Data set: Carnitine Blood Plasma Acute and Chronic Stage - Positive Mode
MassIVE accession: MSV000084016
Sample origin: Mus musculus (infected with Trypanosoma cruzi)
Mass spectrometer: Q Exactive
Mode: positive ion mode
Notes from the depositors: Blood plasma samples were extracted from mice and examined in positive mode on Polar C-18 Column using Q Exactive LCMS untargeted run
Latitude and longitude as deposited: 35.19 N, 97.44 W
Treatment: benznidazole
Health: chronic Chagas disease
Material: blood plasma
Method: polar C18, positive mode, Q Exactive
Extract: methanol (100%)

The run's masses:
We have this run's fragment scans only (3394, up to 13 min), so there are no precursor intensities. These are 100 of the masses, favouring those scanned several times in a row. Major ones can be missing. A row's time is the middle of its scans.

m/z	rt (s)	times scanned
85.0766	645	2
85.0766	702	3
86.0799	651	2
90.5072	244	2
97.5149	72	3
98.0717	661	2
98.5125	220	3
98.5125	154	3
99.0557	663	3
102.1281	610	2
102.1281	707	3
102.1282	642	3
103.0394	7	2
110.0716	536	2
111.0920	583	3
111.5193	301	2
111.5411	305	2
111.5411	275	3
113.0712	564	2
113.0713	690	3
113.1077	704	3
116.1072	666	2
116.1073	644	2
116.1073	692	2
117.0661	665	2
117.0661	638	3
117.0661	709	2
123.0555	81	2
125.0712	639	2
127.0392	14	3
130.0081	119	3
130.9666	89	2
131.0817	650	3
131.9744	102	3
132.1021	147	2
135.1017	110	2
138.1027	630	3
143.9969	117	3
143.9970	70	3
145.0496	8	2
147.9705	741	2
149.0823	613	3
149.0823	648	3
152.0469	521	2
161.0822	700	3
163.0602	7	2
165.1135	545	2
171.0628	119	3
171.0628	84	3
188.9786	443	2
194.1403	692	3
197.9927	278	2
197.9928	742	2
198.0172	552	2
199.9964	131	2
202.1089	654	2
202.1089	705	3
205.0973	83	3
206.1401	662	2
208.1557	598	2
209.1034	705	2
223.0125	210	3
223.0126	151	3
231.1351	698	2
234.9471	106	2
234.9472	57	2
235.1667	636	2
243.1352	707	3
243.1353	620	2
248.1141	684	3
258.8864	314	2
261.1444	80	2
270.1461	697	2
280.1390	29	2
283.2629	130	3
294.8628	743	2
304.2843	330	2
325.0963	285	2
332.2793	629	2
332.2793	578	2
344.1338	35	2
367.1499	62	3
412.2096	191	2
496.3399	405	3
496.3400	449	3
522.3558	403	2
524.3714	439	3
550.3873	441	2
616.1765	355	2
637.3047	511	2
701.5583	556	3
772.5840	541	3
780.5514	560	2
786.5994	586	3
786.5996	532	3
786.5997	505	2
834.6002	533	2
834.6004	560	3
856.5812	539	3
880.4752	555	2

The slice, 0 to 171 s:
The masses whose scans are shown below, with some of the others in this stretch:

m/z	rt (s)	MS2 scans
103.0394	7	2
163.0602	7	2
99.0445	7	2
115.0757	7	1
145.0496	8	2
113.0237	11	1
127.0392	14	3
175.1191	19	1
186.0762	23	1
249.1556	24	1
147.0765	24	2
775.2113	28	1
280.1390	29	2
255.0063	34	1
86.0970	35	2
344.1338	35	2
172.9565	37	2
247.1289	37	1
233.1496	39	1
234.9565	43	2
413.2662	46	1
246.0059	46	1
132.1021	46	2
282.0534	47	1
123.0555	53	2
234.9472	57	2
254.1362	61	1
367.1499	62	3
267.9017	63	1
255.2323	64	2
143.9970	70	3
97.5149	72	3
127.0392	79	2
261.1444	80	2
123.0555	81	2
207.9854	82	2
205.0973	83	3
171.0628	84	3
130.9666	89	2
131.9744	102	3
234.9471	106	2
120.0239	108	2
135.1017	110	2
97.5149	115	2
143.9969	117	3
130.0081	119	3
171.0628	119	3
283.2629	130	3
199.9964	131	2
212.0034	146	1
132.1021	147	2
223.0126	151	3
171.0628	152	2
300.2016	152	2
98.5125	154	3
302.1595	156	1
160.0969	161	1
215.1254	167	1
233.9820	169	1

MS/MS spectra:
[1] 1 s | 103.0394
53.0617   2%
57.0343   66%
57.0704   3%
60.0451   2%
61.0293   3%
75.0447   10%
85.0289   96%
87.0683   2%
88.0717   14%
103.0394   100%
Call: C4H7O3+; most likely C4H6O3 as [M+H]+. No structure assigned. A better scan would help confirm this. Confidence 0.72.
Annotated peaks:
- 103.0394 C4H7O3+ (precursor)
- 85.0289 C4H5O2+ loss of H2O
- 75.0447 C3H7O2+ loss of CO
- 57.0343 C3H5O+ loss of CH2O2
Possible structures for C4H6O3 [M+H]+ (probability):
- 2-Oxobutyric acid, CCC(=O)C(=O)O (0.09)
- 3-hydroxy-2-methoxyprop-2-enal, COC(C=O)=CO (0.07)
- Methyl pyruvate, COC(=O)C(C)=O (0.04)
- Acetoacetic acid, CC(=O)CC(=O)O (0.03)
- other (0.77)

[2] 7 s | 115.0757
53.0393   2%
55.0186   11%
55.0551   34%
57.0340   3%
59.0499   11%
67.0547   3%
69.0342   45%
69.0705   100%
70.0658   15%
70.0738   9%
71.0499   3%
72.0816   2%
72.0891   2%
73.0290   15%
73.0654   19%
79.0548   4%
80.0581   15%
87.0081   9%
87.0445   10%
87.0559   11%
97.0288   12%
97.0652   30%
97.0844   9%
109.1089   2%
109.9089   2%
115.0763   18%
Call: Losses from the precursor: H2O to 97.0652, CH2O2 to 69.0705, C2H6O to 69.0342, C2H4O2 to 55.0551. Small ions: 97.0652 C6H9O+, 87.0559 C3H7N2O+, 87.0445 C4H7O2+, 73.0654 C4H9O+, 73.0290 C3H5O2+, 70.0658 C4H8N+, 69.0705 C5H9+, 69.0342 C4H5O+, 59.0499 C3H7O+, 55.0551 C4H7+, 55.0186 C3H3O+. Often a marker: 70.0658 (proline immonium); isomers are possible.

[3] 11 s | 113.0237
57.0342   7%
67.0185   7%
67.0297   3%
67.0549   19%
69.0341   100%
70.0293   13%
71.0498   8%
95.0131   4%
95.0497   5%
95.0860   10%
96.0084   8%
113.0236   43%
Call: [M+H]+ of C5H4O3; a weak lead is 3-Furoic acid, O=C(O)c1ccoc1 or something close to it. Confidence 0.64.
Annotated peaks:
- 113.0236 C5H5O3+ (precursor)
- 95.0131 C5H3O2+ loss of H2O
- 69.0341 C4H5O+ loss of CO2
- 67.0185 C4H3O+ loss of CH2O2
- 57.0342 C3H5O+ loss of C2O2
Possible structures for C5H4O3 [M+H]+ (probability):
- 3-Furoic acid, O=C(O)c1ccoc1 (0.44)
- 5-hydroxypyran-2-one, O=c1ccc(O)co1 (0.05)
- 6-hydroxypyran-2-one, O=c1cccc(O)o1 (0.03)
- other (0.48)

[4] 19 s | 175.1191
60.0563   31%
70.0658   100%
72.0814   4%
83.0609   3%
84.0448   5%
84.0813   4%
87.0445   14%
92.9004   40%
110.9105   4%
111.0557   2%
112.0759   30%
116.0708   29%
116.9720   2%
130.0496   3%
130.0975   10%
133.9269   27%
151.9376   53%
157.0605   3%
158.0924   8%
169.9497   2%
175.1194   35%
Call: Likely Arginine, NC(N)=NCCCC(N)C(=O)O (C6H14N4O2, [M+H]+). Confidence 0.86.
Annotated peaks:
- 175.1194 C6H15N4O2+ (precursor)
- 158.0924 C6H12N3O2+ loss of NH3
- 130.0975 C5H12N3O+ loss of CH3NO
- 116.0708 C5H10NO2+ loss of CH5N3
- 87.0445 C4H7O2+ loss of C2H8N4
- 84.0813 C5H10N+ loss of CH5N3O2
- 84.0448 C4H6NO+ loss of C2H9N3O
- 70.0658 C4H8N+
Possible structures for C6H14N4O2 [M+H]+ (probability):
- Arginine, NC(N)=NCCCC(N)C(=O)O (0.86)
- other (0.14)

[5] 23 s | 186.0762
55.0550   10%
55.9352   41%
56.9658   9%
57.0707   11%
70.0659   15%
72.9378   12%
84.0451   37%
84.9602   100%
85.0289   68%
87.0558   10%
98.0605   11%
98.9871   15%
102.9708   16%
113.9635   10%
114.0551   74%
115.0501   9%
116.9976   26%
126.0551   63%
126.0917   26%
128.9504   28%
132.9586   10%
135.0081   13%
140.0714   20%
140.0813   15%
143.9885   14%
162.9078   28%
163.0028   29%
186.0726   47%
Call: Ion formula C8H12NO4+; adduct and structure open.

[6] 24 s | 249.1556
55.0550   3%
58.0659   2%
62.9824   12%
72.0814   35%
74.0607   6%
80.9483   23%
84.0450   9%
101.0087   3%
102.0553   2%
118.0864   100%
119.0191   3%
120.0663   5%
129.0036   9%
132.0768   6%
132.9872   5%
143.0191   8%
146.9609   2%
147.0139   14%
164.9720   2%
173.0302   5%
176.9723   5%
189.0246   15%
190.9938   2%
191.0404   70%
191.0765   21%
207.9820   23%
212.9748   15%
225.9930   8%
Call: Small ions: 120.0663 C4H10NO3+, 118.0864 C5H12NO2+, 84.0450 C4H6NO+, 74.0607 C3H8NO+, 72.0814 C4H10N+.

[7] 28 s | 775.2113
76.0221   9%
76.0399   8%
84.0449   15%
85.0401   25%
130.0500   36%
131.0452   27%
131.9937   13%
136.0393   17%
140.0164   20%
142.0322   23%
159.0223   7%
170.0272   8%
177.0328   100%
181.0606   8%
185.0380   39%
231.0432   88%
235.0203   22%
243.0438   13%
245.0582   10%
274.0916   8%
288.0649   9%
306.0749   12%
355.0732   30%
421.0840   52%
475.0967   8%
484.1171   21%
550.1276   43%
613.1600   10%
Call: Losses from the precursor: C6H10O5 to 613.1600. Small ions: 130.0500 C5H8NO3+, 85.0401 C3H5N2O+, 84.0449 C4H6NO+, 76.0399 C2H6NO2+.

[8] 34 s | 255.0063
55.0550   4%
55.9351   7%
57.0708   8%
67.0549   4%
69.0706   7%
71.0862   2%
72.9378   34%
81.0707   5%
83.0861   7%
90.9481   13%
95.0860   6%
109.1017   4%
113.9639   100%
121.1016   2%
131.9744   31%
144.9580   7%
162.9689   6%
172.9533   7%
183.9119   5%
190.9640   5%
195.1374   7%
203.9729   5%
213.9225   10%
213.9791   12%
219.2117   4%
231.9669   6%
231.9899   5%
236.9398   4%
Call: Probably not a sample metabolite as such: iron adduct ion, FeC8H11N2O4+. Confidence 0.81.

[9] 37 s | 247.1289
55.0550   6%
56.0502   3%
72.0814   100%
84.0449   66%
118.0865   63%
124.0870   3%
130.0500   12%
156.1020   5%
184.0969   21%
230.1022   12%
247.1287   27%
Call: Likely gamma-glutamylvaline, CC(C)C(NC(=O)CCC(N)C(=O)O)C(=O)O (C10H18N2O5, [M+H]+). Confidence 0.71. Class: Carboxylic acids and derivatives.
Annotated peaks:
- 247.1287 C10H19N2O5+ (precursor)
- 230.1022 C10H16NO5+ loss of NH3
- 184.0969 C9H14NO3+ loss of CH5NO2
- 156.1020 C8H14NO2+ loss of C2H5NO3
- 130.0500 C5H8NO3+
- 118.0865 C5H12NO2+
- 84.0449 C4H6NO+
- 72.0814 C4H10N+ valine immonium
- 55.0550 C4H7+
Possible structures for C10H18N2O5 [M+H]+ (probability):
- gamma-glutamylvaline, CC(C)C(NC(=O)CCC(N)C(=O)O)C(=O)O (0.71)
- 2-amino-5-[[(1S)-1-carboxybutyl]amino]-5-oxopentanoic acid, CCCC(NC(=O)CCC(N)C(=O)O)C(=O)O (0.04)
- other (0.25)

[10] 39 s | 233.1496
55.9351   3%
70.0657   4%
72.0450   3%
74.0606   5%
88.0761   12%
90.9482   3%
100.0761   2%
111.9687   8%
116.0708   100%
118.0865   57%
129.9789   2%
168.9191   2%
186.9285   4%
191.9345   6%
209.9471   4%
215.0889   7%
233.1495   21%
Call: C10H21N2O4+; most likely C10H20N2O4 as [M+H]+. No structure assigned. Confidence 0.71.
Annotated peaks:
- 233.1495 C10H21N2O4+ (precursor)
- 118.0865 C5H12NO2+
- 116.0708 C5H10NO2+
- 88.0761 C4H10NO+
- 74.0606 C3H8NO+
- 70.0657 C4H8N+
Possible structures for C10H20N2O4 [M+H]+ (probability):
- 2-[bis(2-hydroxyethyl)amino]-1-morpholin-4-ylethanone, O=C(CN(CCO)CCO)N1CCOCC1 (0.18)
- OCCN1CCOC1C1OCCN1CCO (0.05)
- other (0.77)

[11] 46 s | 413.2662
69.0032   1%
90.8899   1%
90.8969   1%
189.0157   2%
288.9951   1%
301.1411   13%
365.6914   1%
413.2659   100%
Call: [M+Na]+ of C24H38O4; a weak lead is Dioctyl Phthalate, CCCCCCCCOC(=O)c1ccccc1C(=O)OCCCCCCCC or something close to it. Confidence 0.55.
Annotated peaks:
- 413.2659 C24H38NaO4+ (precursor)
- 301.1411 C16H22NaO4+
- 189.0157 C8H6NaO4+

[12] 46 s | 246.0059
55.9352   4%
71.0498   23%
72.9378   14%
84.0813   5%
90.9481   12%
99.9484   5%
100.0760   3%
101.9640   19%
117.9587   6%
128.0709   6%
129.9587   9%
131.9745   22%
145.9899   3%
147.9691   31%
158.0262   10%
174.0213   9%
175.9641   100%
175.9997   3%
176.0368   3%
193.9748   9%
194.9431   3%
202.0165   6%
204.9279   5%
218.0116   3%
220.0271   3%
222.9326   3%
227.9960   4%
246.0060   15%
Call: Reads as inorganic or metal-containing ion. Confidence 0.80.

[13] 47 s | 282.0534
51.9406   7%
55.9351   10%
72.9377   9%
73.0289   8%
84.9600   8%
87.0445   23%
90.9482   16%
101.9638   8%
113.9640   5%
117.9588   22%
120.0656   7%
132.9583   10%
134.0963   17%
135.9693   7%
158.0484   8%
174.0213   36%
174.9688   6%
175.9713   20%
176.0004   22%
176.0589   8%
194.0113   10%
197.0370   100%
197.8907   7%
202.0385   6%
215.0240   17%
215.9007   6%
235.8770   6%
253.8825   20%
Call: Small ions: 134.0963 C9H12N+, 87.0445 C4H7O2+, 73.0289 C3H5O2+.

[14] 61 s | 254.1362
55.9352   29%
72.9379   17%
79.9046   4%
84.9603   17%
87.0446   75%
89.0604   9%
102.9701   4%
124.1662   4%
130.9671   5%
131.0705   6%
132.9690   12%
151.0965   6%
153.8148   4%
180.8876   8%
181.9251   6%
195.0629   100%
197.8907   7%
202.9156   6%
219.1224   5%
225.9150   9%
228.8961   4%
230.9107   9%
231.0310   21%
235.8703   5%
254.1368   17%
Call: Ion formula probably C11H21NNaO4+. Confidence 0.60.
Annotated peaks:
- 254.1368 C11H21NNaO4+ (precursor)
- 195.0629 C8H12NaO4+ loss of C3H9N
- 151.0965 C6H15O4+
- 131.0705 C6H11O3+
- 89.0604 C4H9O2+
- 87.0446 C4H7O2+

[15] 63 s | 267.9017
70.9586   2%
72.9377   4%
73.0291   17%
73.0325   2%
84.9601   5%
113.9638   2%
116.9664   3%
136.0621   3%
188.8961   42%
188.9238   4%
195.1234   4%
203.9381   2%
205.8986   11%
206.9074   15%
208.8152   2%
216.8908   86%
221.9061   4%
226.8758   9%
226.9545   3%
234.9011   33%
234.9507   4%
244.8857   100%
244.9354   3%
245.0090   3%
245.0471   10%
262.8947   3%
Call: Reads as inorganic or metal-containing ion. Confidence 0.80.

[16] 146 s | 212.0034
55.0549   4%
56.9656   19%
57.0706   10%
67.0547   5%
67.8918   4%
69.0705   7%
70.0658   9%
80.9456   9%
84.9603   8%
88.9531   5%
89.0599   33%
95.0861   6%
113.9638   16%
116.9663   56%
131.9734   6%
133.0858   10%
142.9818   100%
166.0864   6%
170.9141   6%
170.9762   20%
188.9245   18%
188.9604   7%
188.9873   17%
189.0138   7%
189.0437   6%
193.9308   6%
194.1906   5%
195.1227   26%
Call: Reads as inorganic or metal-containing ion. Confidence 0.80.

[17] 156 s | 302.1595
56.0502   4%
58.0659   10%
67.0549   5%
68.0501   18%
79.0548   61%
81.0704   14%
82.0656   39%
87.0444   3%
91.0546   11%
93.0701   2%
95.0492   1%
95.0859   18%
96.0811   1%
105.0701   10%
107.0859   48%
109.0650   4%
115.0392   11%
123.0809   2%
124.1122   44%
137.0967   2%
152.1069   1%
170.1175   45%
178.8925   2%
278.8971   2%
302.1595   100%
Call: Ion formula probably C14H24NO6+. This spectrum alone may not be enough to confirm it. Confidence 0.65.
Annotated peaks:
- 302.1595 C14H24NO6+ (precursor)
- 170.1175 C9H16NO2+
- 115.0392 C5H7O3+
- 109.0650 C7H9O+
- 107.0859 C8H11+
- 105.0701 C8H9+
- 95.0859 C7H11+
- 91.0546 C7H7+
- 87.0444 C4H7O2+
- 81.0704 C6H9+
- 79.0548 C6H7+
- 67.0549 C5H7+

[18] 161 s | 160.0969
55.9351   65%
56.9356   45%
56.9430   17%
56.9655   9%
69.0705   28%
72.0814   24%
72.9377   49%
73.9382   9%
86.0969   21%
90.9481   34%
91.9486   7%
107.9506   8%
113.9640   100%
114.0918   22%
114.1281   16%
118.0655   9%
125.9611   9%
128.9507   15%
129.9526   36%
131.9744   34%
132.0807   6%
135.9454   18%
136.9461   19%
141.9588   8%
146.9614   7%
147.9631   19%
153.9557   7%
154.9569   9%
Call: C7H14NO3+; most likely C7H13NO3 as [M+H]+. No structure assigned. Much of the strong signal is not assigned to this ion.

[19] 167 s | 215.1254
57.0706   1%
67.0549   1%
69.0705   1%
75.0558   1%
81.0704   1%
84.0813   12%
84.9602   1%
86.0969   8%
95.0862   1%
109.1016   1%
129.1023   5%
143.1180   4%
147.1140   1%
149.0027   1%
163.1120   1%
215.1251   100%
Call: Small ions: 86.0969 C5H12N+, 84.0813 C5H10N+, 57.0706 C4H9+. Often a marker: 86.0969 (leucine or isoleucine immonium), 84.0813 (lysine or pipecolate immonium); isomers are possible.

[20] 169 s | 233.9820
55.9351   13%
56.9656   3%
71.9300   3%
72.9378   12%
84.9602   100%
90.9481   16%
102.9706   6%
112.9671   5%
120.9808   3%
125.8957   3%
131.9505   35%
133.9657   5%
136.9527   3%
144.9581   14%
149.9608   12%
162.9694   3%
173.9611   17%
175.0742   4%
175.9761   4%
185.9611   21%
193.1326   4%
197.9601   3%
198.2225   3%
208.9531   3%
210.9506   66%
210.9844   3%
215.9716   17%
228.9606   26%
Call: Reads as inorganic or metal-containing ion. Confidence 0.80.

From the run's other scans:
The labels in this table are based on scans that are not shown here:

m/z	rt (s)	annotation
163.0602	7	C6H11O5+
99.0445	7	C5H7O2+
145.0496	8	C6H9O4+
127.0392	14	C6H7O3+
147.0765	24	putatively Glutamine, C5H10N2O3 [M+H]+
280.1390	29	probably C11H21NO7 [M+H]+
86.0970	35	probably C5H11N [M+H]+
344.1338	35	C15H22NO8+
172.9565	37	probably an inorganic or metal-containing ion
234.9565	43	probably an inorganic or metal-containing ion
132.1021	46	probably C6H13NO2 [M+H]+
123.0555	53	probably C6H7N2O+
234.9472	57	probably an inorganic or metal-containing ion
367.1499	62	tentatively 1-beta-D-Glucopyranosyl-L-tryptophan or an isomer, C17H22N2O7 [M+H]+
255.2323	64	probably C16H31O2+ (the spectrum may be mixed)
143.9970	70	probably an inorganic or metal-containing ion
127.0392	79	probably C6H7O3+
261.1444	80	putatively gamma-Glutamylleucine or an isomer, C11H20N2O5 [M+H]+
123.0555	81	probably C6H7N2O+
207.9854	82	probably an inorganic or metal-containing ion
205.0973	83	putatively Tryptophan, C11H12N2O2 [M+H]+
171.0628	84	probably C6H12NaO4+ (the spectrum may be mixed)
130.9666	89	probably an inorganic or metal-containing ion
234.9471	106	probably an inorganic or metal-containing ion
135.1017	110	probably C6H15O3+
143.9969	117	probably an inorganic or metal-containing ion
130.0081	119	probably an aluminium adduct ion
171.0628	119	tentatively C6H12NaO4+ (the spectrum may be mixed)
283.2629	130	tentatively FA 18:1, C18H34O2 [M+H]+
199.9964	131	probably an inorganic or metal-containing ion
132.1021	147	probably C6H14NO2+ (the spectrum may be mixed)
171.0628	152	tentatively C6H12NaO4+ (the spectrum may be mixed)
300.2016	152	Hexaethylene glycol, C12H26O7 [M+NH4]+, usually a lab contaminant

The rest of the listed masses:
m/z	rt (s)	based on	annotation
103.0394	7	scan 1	probably C4H6O3 [M+H]+
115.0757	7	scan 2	unassigned
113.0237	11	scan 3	tentatively 3-Furoic acid or an isomer, C5H4O3 [M+H]+
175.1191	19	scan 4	likely Arginine, C6H14N4O2 [M+H]+
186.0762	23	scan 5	probably C8H12NO4+
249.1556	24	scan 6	unassigned
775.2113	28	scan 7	unassigned
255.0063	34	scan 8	probably an iron adduct ion
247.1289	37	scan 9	likely gamma-glutamylvaline, C10H18N2O5 [M+H]+
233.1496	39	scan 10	probably C10H20N2O4 [M+H]+
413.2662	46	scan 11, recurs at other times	tentatively Dioctyl Phthalate or an isomer, C24H38O4 [M+Na]+, usually a lab contaminant (perhaps background, or a peak's tail)
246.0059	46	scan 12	probably an inorganic or metal-containing ion
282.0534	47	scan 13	unassigned
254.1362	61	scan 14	tentatively C11H21NNaO4+
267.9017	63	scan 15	probably an inorganic or metal-containing ion
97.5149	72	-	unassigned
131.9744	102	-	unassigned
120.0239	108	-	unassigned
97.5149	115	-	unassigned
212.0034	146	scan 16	probably an inorganic or metal-containing ion
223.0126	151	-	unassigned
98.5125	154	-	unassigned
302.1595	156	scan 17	tentatively C14H24NO6+
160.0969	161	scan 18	probably C7H13NO3 [M+H]+ (the spectrum may be mixed)
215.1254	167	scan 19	unassigned
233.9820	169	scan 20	probably an inorganic or metal-containing ion